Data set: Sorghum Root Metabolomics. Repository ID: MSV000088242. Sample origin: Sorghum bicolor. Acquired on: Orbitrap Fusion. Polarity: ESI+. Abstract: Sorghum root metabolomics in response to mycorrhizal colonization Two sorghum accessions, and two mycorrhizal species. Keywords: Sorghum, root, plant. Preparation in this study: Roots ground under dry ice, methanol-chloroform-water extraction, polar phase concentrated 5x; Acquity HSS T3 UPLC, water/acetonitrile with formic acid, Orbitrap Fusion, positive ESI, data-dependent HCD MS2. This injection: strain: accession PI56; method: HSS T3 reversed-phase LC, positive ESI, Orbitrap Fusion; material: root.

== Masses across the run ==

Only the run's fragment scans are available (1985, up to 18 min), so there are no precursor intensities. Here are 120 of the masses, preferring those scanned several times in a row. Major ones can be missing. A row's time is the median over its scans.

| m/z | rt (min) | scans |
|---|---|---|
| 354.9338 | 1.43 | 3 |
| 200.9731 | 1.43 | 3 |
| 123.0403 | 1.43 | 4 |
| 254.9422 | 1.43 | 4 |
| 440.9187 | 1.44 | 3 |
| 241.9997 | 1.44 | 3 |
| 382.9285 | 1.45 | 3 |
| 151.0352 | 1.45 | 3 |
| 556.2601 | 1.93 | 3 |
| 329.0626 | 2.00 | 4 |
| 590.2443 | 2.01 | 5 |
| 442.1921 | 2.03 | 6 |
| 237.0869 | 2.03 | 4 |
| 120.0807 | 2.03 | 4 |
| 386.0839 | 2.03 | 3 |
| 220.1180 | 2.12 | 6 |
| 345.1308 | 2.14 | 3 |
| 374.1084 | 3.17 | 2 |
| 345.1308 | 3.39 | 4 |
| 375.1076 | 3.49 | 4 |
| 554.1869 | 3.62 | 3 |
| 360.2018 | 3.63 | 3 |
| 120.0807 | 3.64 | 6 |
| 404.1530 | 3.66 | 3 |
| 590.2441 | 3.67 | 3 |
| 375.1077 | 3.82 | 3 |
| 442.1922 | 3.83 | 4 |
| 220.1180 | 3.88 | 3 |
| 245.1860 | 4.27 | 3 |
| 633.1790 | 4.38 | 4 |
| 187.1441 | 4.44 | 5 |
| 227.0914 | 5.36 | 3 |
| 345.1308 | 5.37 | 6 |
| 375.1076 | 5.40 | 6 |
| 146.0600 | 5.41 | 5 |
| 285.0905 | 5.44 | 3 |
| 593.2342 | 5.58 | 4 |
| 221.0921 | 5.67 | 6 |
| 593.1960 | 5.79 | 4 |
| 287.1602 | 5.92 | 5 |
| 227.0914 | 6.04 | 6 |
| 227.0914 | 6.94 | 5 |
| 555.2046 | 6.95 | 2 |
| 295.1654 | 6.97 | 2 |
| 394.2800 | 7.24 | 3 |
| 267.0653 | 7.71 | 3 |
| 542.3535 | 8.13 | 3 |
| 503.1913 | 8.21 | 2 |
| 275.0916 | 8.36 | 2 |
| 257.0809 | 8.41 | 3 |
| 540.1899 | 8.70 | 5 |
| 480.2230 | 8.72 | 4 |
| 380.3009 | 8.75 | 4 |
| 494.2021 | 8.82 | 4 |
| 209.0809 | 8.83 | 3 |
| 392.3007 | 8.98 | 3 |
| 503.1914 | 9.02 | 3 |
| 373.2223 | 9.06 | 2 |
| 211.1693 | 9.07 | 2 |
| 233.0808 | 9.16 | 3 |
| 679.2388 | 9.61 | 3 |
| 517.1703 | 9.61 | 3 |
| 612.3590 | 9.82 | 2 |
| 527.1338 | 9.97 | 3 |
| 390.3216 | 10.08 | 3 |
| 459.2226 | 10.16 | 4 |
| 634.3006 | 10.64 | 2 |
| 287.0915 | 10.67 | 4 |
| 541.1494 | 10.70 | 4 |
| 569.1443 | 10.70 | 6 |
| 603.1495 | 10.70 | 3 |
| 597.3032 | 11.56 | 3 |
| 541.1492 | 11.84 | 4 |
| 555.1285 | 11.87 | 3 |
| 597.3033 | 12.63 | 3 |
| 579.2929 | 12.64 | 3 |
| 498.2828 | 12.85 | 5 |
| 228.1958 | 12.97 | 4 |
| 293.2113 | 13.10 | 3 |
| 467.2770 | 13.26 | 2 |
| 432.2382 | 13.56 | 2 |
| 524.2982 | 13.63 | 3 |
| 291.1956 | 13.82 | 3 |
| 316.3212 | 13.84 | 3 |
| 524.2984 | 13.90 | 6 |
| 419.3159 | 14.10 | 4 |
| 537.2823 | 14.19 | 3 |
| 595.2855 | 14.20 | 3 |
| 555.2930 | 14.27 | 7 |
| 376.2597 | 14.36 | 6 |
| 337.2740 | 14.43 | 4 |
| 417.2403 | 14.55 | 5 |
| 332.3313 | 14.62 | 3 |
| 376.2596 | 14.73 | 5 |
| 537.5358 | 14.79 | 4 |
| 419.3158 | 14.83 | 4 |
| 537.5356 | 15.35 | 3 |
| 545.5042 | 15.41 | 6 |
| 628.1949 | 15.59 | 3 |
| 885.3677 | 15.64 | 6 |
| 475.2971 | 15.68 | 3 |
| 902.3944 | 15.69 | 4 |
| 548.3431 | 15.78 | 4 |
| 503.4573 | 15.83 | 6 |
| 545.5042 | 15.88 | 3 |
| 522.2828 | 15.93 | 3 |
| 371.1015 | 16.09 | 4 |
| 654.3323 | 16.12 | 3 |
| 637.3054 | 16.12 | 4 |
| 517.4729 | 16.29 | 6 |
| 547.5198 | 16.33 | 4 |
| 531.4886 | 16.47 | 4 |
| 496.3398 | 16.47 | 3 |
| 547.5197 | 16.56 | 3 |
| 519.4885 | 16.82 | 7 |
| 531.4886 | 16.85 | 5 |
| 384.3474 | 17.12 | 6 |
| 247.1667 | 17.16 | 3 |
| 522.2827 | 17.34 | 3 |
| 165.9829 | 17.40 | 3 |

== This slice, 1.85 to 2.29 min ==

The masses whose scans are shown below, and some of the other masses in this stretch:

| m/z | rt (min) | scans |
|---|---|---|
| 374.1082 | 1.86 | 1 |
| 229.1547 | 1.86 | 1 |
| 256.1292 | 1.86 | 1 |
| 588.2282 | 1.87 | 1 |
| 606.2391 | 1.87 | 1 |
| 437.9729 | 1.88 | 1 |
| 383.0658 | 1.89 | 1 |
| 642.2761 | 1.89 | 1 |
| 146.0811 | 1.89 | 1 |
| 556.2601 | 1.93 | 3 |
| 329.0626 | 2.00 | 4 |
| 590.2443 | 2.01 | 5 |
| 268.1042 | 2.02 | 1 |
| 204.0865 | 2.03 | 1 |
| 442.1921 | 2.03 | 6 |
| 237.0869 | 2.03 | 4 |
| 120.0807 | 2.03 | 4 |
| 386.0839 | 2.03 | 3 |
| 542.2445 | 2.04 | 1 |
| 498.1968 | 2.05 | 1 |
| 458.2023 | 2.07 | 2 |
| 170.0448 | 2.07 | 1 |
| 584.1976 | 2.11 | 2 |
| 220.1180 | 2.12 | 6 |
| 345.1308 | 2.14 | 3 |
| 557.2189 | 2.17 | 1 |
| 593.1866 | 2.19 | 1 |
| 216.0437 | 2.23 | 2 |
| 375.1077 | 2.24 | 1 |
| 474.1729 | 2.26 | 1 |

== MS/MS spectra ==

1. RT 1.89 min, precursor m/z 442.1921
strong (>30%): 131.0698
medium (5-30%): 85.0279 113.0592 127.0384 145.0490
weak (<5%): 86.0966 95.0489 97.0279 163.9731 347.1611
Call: Ion formula C17H32NO12+; adduct and structure open.
Peak formulas, by exact mass:
m/z 145.0490 C6H9O4+
m/z 131.0698 C6H11O3+
m/z 127.0384 C6H7O3+
m/z 113.0592 C6H9O2+
m/z 97.0279 C5H5O2+
m/z 85.0279 C4H5O2+

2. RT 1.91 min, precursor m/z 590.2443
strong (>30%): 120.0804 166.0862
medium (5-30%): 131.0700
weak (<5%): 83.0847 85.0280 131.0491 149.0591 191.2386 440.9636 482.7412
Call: Ion formula C26H40NO14+; adduct and structure open. Class: Carboxylic acids and derivatives.
Peak formulas, by exact mass:
m/z 166.0862 C9H12NO2+
m/z 131.0700 C6H11O3+
m/z 120.0804 C8H10N+

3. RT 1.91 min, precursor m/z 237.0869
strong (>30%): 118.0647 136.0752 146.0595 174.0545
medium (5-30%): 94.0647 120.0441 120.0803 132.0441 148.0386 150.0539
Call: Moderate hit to Formylkynurenine, NC(CC(=O)c1ccccc1NC=O)C(=O)O; C11H12N2O4 as [M+H]+. The formula is firmer than the structure. Compound class: Organooxygen compounds.
Peak formulas, by exact mass:
m/z 174.0545 C10H8NO2+ (CH5NO2 lost)
m/z 150.0539 C8H8NO2+ (C3H5NO2 lost)
m/z 148.0386 C8H6NO2+ (C3H7NO2 lost)
m/z 146.0595 C9H8NO+ (C2H5NO3 lost)
m/z 136.0752 C8H10NO+ (C3H3NO3 lost)
m/z 132.0441 C8H6NO+ (C3H7NO3 lost)
m/z 120.0441 C7H6NO+ (C4H7NO3 lost)
m/z 118.0647 C8H8N+ (C3H5NO4 lost)
m/z 94.0647 C6H8N+ (C5H5NO4 lost)

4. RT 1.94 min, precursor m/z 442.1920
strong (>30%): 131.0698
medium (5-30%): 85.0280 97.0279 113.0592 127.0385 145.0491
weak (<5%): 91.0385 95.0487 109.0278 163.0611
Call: Ion formula C17H32NO12+; adduct and structure open.
Peak formulas, by exact mass:
m/z 145.0491 C6H9O4+
m/z 131.0698 C6H11O3+
m/z 127.0385 C6H7O3+
m/z 113.0592 C6H9O2+
m/z 97.0279 C5H5O2+
m/z 95.0487 C6H7O+
m/z 85.0280 C4H5O2+

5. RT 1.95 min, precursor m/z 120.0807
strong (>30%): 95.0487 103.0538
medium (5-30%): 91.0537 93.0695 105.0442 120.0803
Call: Ion formula C8H10N+; adduct and structure open.
Peak formulas, by exact mass:
m/z 120.0803 precursor
m/z 103.0538 C8H7+ (NH3 lost)
m/z 93.0695 C7H9+ (HCN lost)
m/z 91.0537 C7H7+ (CH3N lost)

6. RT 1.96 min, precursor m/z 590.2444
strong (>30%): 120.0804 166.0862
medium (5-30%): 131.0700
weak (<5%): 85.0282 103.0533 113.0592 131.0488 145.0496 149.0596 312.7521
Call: Ion formula C26H40NO14+; adduct and structure open. Class: Carboxylic acids and derivatives.
Peak formulas, by exact mass:
m/z 166.0862 C9H12NO2+
m/z 131.0700 C6H11O3+
m/z 120.0804 C8H10N+

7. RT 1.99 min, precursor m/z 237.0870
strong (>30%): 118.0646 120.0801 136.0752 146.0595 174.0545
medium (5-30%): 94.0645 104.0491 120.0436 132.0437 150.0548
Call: Tentative: Formylkynurenine (C11H12N2O4, [M+H]+), O=C(O)C(N)CC(=O)c1ccccc1NC=O, or a close isomer. (Organooxygen compounds).
Peak formulas, by exact mass:
m/z 174.0545 C10H8NO2+ (CH5NO2 lost)
m/z 150.0548 C8H8NO2+ (C3H5NO2 lost)
m/z 146.0595 C9H8NO+ (C2H5NO3 lost)
m/z 136.0752 C8H10NO+ (C3H3NO3 lost)
m/z 132.0437 C8H6NO+ (C3H7NO3 lost)
m/z 120.0436 C7H6NO+ (C4H7NO3 lost)
m/z 118.0646 C8H8N+ (C3H5NO4 lost)
m/z 104.0491 C7H6N+ (C4H7NO4 lost)
m/z 94.0645 C6H8N+ (C5H5NO4 lost)

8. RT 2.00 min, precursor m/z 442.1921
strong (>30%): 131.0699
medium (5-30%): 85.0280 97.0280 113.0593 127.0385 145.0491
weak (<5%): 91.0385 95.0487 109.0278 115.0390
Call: Likely formula C17H28O12 ([M+NH4]+, ion C17H32NO12+).
Peak formulas, by exact mass:
m/z 145.0491 C6H9O4+
m/z 131.0699 C6H11O3+
m/z 127.0385 C6H7O3+
m/z 113.0593 C6H9O2+
m/z 97.0280 C5H5O2+
m/z 85.0280 C4H5O2+

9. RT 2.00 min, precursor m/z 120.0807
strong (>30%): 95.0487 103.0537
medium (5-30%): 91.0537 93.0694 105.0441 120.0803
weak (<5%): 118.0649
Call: Ion formula C8H10N+; adduct and structure open.
Peak formulas, by exact mass:
m/z 120.0803 precursor
m/z 103.0537 C8H7+ (NH3 lost)
m/z 93.0694 C7H9+ (HCN lost)
m/z 91.0537 C7H7+ (CH3N lost)

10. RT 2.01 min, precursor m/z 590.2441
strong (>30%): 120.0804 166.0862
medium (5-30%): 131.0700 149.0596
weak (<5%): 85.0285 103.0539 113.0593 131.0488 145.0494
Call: Ion formula C26H40NO14+; adduct and structure open. Class: Carboxylic acids and derivatives.
Peak formulas, by exact mass:
m/z 166.0862 C9H12NO2+
m/z 149.0596 C9H9O2+
m/z 131.0700 C6H11O3+
m/z 120.0804 C8H10N+

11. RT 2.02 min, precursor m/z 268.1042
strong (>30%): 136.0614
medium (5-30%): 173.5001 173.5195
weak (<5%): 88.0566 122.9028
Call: Ion formula C10H14N5O4+; adduct and structure open.
Peak formulas, by exact mass:
m/z 136.0614 C5H6N5+ (C5H8O4 lost)
Ranked candidates for C10H13N5O4 [M+H]+:
12% 2-(hydroxymethyl)-5-(2-imino-1H-purin-9-yl)oxolane-3,4-diol, N=c1nc2c(c[nH]1)ncn2C1OC(CO)C(O)C1O
8% Adenosine, Nc1ncnc2c1ncn2C1OC(CO)C(O)C1O
4% 2-(6-aminopurin-9-yl)oxane-3,4,5-triol, Nc1ncnc2c1ncn2C1OCC(O)C(O)C1O
76% none of these

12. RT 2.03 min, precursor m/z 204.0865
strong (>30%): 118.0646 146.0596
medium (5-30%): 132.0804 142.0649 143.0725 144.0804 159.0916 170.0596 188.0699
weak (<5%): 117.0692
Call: Best ion formula, uncertain: C8H14NO5+. This spectrum alone may not be enough to confirm it. Some main peaks are unassigned, so the spectrum may be mixed.

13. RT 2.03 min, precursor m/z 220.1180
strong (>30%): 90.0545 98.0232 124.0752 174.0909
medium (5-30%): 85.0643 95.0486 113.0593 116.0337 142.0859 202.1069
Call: Level 3: C9H17NO5 | [M+H]+ | pantothenic acid or isomer | CC(C)(CO)C(O)C(=O)NCCC(=O)O. Compound class: Organic oxygen compounds / Organooxygen compounds.
Peak formulas, by exact mass:
m/z 202.1069 C9H16NO4+ (H2O lost)
m/z 142.0859 C7H12NO2+ (C2H6O3 lost)
m/z 124.0752 C7H10NO+
m/z 116.0337 C4H6NO3+ (C5H12O2 lost)
m/z 98.0232 C4H4NO2+
m/z 95.0486 C6H7O+
m/z 90.0545 C3H8NO2+ (C6H10O3 lost)
m/z 85.0643 C5H9O+ (C4H9NO4 lost)

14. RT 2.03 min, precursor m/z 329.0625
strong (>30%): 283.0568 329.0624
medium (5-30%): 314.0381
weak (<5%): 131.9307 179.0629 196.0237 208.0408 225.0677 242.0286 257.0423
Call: Candidate ion formulas, none certain: C13H17N2O4S2+ 0.73. The first would be C13H16N2O4S2 as [M+H]+. Under C13H17N2O4S2+: fragment formulas: 283.0568 C12H15N2O2S2+, 225.0677 C10H13N2O2S+, 196.0237 C9H10NS2+, 179.0629 C9H11N2S+. Neutral losses: CH2O2 to 283.0568.

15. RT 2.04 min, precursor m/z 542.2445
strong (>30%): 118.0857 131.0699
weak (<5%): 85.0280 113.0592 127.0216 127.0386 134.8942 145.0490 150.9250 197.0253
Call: Best ion formula, uncertain: C22H40NO14+.
Peak formulas, by exact mass:
m/z 145.0490 C6H9O4+
m/z 131.0699 C6H11O3+
m/z 127.0386 C6H7O3+
m/z 118.0857 C5H12NO2+
m/z 113.0592 C6H9O2+

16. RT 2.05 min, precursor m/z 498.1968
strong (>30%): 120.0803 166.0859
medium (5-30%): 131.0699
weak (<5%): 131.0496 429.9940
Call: Ion formula C23H32NO11+; adduct and structure open.
Peak formulas, by exact mass:
m/z 166.0859 C9H12NO2+
m/z 131.0699 C6H11O3+
m/z 131.0496 C9H7O+
m/z 120.0803 C8H10N+

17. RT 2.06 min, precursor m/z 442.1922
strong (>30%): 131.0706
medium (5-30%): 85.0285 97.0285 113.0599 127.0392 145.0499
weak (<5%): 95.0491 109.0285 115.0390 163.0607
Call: Likely formula C17H28O12 ([M+NH4]+, ion C17H32NO12+).
Peak formulas, by exact mass:
m/z 145.0499 C6H9O4+
m/z 131.0706 C6H11O3+
m/z 127.0392 C6H7O3+
m/z 113.0599 C6H9O2+
m/z 97.0285 C5H5O2+
m/z 85.0285 C4H5O2+

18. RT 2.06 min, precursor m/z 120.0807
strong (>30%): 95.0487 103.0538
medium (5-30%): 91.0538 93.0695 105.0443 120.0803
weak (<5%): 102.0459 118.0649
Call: Ion formula C8H10N+; adduct and structure open.
Peak formulas, by exact mass:
m/z 120.0803 precursor
m/z 103.0538 C8H7+ (NH3 lost)
m/z 93.0695 C7H9+ (HCN lost)
m/z 91.0538 C7H7+ (CH3N lost)

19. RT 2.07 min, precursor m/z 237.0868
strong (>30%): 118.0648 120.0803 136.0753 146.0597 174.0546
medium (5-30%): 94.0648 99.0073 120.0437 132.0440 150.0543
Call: [M+H]+ of C11H12N2O4. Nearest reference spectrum Formylkynurenine, NC(CC(=O)c1ccccc1NC=O)C(=O)O; the fit is partial, so an isomer is as likely. Class: Organic oxygen compounds / Organooxygen compounds.
Peak formulas, by exact mass:
m/z 174.0546 C10H8NO2+ (CH5NO2 lost)
m/z 150.0543 C8H8NO2+ (C3H5NO2 lost)
m/z 146.0597 C9H8NO+ (C2H5NO3 lost)
m/z 136.0753 C8H10NO+ (C3H3NO3 lost)
m/z 132.0440 C8H6NO+ (C3H7NO3 lost)
m/z 120.0437 C7H6NO+ (C4H7NO3 lost)
m/z 118.0648 C8H8N+ (C3H5NO4 lost)
m/z 99.0073 C4H3O3+ (C7H10N2O lost)
m/z 94.0648 C6H8N+ (C5H5NO4 lost)

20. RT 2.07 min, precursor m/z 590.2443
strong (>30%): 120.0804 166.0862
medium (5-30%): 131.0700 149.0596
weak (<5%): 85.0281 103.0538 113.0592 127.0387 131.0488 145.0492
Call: Ion formula C26H40NO14+; adduct and structure open. Class: Carboxylic acids and derivatives.
Peak formulas, by exact mass:
m/z 166.0862 C9H12NO2+
m/z 149.0596 C9H9O2+
m/z 131.0700 C6H11O3+
m/z 120.0804 C8H10N+

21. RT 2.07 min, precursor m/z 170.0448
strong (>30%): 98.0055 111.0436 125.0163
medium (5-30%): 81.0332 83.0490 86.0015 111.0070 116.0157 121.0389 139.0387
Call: Ion formula C7H8NO4+; adduct and structure open.

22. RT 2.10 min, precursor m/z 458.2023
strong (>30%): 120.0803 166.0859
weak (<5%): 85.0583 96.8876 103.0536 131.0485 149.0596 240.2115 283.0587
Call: Best ion formula, uncertain: C21H32NO10+. Class: Carboxylic acids and derivatives.
Peak formulas, by exact mass:
m/z 166.0859 C9H12NO2+
m/z 149.0596 C9H9O2+
m/z 120.0803 C8H10N+

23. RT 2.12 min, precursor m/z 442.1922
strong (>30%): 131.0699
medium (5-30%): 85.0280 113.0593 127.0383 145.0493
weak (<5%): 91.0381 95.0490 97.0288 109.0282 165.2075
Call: Likely formula C17H28O12 ([M+NH4]+, ion C17H32NO12+).
Peak formulas, by exact mass:
m/z 145.0493 C6H9O4+
m/z 131.0699 C6H11O3+
m/z 127.0383 C6H7O3+
m/z 113.0593 C6H9O2+
m/z 85.0280 C4H5O2+

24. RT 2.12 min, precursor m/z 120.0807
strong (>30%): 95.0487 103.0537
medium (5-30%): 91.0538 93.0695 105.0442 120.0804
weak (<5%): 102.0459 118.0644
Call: Ion formula C8H10N+; adduct and structure open.
Peak formulas, by exact mass:
m/z 120.0804 precursor
m/z 103.0537 C8H7+ (NH3 lost)
m/z 93.0695 C7H9+ (HCN lost)
m/z 91.0538 C7H7+ (CH3N lost)

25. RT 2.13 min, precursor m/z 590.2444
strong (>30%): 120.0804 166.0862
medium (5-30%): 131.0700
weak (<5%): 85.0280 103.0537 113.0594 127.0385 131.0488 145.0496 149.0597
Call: Ion formula C26H40NO14+; adduct and structure open. Class: Carboxylic acids and derivatives.
Peak formulas, by exact mass:
m/z 166.0862 C9H12NO2+
m/z 149.0597 C9H9O2+
m/z 131.0700 C6H11O3+
m/z 120.0804 C8H10N+

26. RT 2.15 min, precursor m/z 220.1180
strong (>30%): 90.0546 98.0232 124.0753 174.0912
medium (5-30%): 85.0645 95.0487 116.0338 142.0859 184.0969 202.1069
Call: Level 3: C9H17NO5 | [M+H]+ | pantothenic acid or isomer | CC(C)(CO)C(O)C(=O)NCCC(=O)O. Compound class: Organooxygen compounds.
Peak formulas, by exact mass:
m/z 202.1069 C9H16NO4+ (H2O lost)
m/z 184.0969 C9H14NO3+ (2 H2O lost)
m/z 142.0859 C7H12NO2+ (C2H6O3 lost)
m/z 124.0753 C7H10NO+
m/z 116.0338 C4H6NO3+ (C5H12O2 lost)
m/z 98.0232 C4H4NO2+
m/z 95.0487 C6H7O+
m/z 90.0546 C3H8NO2+ (C6H10O3 lost)
m/z 85.0645 C5H9O+ (C4H9NO4 lost)

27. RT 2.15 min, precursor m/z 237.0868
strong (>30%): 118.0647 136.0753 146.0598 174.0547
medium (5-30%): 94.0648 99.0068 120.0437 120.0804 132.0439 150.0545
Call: C11H12N2O4, [M+H]+: Formylkynurenine or an isomer (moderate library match). c1cccc(C(=O)CC(N)C(=O)O)c1NC=O. Belongs to Organooxygen compounds.
Peak formulas, by exact mass:
m/z 174.0547 C10H8NO2+ (CH5NO2 lost)
m/z 150.0545 C8H8NO2+ (C3H5NO2 lost)
m/z 146.0598 C9H8NO+ (C2H5NO3 lost)
m/z 136.0753 C8H10NO+ (C3H3NO3 lost)
m/z 132.0439 C8H6NO+ (C3H7NO3 lost)
m/z 120.0437 C7H6NO+ (C4H7NO3 lost)
m/z 118.0647 C8H8N+ (C3H5NO4 lost)
m/z 99.0068 C4H3O3+ (C7H10N2O lost)
m/z 94.0648 C6H8N+ (C5H5NO4 lost)

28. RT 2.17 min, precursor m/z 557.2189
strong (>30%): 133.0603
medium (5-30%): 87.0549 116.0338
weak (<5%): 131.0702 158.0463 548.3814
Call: Candidate ion formulas, none certain: C21H37N2O15+ 0.80. The first would be C21H36N2O15 as [M+H]+. Under C21H37N2O15+: assigned product ions: 133.0603 C4H9N2O3+, 116.0338 C4H6NO3+, 87.0549 C3H7N2O+.

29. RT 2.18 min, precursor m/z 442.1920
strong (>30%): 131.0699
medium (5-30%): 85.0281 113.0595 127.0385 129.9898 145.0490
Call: Likely formula C17H28O12 ([M+NH4]+, ion C17H32NO12+).
Peak formulas, by exact mass:
m/z 145.0490 C6H9O4+
m/z 131.0699 C6H11O3+
m/z 127.0385 C6H7O3+
m/z 113.0595 C6H9O2+
m/z 85.0281 C4H5O2+

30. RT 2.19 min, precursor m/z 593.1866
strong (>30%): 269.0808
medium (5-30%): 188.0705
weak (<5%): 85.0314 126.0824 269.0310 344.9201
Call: Ion formula C28H33O14+; adduct and structure open.
Peak formulas, by exact mass:
m/z 269.0808 C16H13O4+
Ranked candidates for C28H32O14 [M+H]+:
23% COc1ccc(-c2coc3cc(OC4OC(CO)C(O)C(OC5OC(CO)C(O)C(O)C5O)C4O)ccc3c2=O)cc1
19% COc1ccc(-c2coc3cc(OC4OC(COC5OC(CO)C(O)C(O)C5O)C(O)C(O)C4O)ccc3c2=O)cc1
3% COc1ccc2c(=O)c(-c3ccc(OC4OC(CO)C(O)C(O)C4OC4OC(CO)C(O)C(O)C4O)cc3)coc2c1 (in silico)
55% none of these

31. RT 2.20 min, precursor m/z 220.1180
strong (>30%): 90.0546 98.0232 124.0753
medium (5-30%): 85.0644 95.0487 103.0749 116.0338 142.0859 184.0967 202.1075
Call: Level 2: pantothenic acid | C9H17NO5 | [M+H]+ | CC(C)(CO)C(O)C(=O)NCCC(=O)O. Belongs to Organic oxygen compounds / Organooxygen compounds.
Peak formulas, by exact mass:
m/z 202.1075 C9H16NO4+ (H2O lost)
m/z 184.0967 C9H14NO3+ (2 H2O lost)
m/z 142.0859 C7H12NO2+ (C2H6O3 lost)
m/z 124.0753 C7H10NO+
m/z 116.0338 C4H6NO3+ from *C(=O)NCCC(=O)O
m/z 98.0232 C4H4NO2+
m/z 95.0487 C6H7O+
m/z 90.0546 C3H8NO2+ (C6H10O3 lost)
m/z 85.0644 C5H9O+ (C4H9NO4 lost)

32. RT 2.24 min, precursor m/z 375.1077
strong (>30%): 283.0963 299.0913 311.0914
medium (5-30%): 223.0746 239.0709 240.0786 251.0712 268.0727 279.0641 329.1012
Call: Likely formula C19H18O8 ([M+H]+, ion C19H19O8+).
Peak formulas, by exact mass:
m/z 329.1012 C18H17O6+ (CH2O2 lost)
m/z 311.0914 C18H15O5+ (CH2O2 + H2O lost)
m/z 299.0913 C17H15O5+ (C2H4O3 lost)
m/z 283.0963 C17H15O4+ (C2H4O4 lost)
m/z 279.0641 C17H11O4+
m/z 268.0727 C16H12O4+•
m/z 223.0746 C15H11O2+ (C4H8O6 lost)
Ranked candidates for C19H18O8 [M+H]+:
16% COc1cc(C2Oc3c(OC)cc(C(=O)C(=O)O)cc3C2CO)ccc1O (in silico)
84% none of these

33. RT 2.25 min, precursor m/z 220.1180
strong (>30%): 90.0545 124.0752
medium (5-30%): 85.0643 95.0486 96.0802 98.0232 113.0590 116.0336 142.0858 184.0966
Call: Likely formula C9H17NO5 ([M+H]+, ion C9H18NO5+).
Peak formulas, by exact mass:
m/z 184.0966 C9H14NO3+ (2 H2O lost)
m/z 142.0858 C7H12NO2+ (C2H6O3 lost)
m/z 124.0752 C7H10NO+
m/z 116.0336 C4H6NO3+ (C5H12O2 lost)
m/z 113.0590 C6H9O2+ (C3H9NO3 lost)
m/z 98.0232 C4H4NO2+
m/z 96.0802 C6H10N+ (C3H8O5 lost)
m/z 95.0486 C6H7O+
m/z 90.0545 C3H8NO2+ (C6H10O3 lost)
m/z 85.0643 C5H9O+ (C4H9NO4 lost)
Ranked candidates for C9H17NO5 [M+H]+:
42% pantothenic acid, CC(C)(CO)C(O)C(=O)NCCC(=O)O
58% none of these

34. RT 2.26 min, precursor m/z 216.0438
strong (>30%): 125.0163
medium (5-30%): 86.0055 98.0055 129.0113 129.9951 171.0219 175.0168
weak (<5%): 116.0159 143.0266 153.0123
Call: Likely formula C7H9N3O3S ([M+H]+, ion C7H10N3O3S+).
Peak formulas, by exact mass:
m/z 175.0168 C5H7N2O3S+ (C2H3N lost)
m/z 171.0219 C6H7N2O2S+ (CH3NO lost)
m/z 129.9951 C4H4NO2S+ (C3H6N2O lost)
m/z 129.0113 C4H5N2OS+ (C3H5NO2 lost)
m/z 125.0163 C5H5N2S+ (C2H5NO3 lost)
m/z 116.0159 C4H6NOS+ (C3H4N2O2 lost)
m/z 98.0055 C4H4NS+ (C3H6N2O3 lost)
m/z 86.0055 C3H4NS+ (C4H6N2O3 lost)
Ranked candidates for C7H9N3O3S [M+H]+:
6% 2-(2-acetamido-1,3-thiazol-4-yl)-2-aminoacetic acid, CC(=O)Nc1nc(C(N)C(=O)O)cs1
6% NC(=O)CNc1nc(CC(=O)O)cs1
88% none of these

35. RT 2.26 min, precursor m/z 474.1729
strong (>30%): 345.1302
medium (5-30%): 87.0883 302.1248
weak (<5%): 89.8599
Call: Best ion formula, uncertain: C20H24N7O7+.
Peak formulas, by exact mass:
m/z 345.1302 C15H17N6O4+ (C5H7NO3 lost)
m/z 302.1248 C14H16N5O3+ (C6H8N2O4 lost)
Ranked candidates for C20H23N7O7 [M+H]+:
27% Folinic acid, Nc1nc(=O)c2c([nH]1)NCC(CNc1ccc(C(=O)NC(CCC(=O)O)C(=O)O)cc1)N2C=O
73% none of these

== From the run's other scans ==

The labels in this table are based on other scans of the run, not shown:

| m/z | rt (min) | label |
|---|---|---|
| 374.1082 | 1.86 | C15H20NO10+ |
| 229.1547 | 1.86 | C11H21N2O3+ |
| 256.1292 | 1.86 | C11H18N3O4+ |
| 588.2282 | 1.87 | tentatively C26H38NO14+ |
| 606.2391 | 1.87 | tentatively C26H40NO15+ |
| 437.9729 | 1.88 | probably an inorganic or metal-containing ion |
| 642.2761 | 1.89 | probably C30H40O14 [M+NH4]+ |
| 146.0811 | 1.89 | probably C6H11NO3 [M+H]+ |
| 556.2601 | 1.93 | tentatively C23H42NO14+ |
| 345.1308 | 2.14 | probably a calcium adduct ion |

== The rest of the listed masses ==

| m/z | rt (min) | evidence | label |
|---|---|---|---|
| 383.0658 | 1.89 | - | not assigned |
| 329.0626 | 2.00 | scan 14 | not assigned |
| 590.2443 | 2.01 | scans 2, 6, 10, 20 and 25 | C26H40NO14+ |
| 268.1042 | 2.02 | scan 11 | C10H14N5O4+ |
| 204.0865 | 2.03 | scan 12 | tentatively C8H14NO5+ (the spectrum may be mixed) |
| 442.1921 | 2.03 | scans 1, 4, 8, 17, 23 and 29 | probably C17H28O12 [M+NH4]+ |
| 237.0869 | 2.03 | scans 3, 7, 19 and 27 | tentatively Formylkynurenine or an isomer, C11H12N2O4 [M+H]+ |
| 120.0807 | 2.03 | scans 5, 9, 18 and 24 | C8H10N+ |
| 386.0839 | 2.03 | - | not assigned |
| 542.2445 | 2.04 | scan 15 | tentatively C22H40NO14+ |
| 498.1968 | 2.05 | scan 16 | C23H32NO11+ |
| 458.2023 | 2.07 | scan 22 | tentatively C21H32NO10+ |
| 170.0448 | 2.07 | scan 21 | probably C7H8NO4+ |
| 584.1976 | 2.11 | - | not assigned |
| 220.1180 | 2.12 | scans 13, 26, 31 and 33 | putatively pantothenic acid, C9H17NO5 [M+H]+ |
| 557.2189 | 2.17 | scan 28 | not assigned |
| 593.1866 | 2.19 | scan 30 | C28H33O14+ |
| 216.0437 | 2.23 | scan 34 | probably C7H9N3O3S [M+H]+ |
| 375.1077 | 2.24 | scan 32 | probably C19H18O8 [M+H]+ |
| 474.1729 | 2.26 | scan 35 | tentatively C20H24N7O7+ |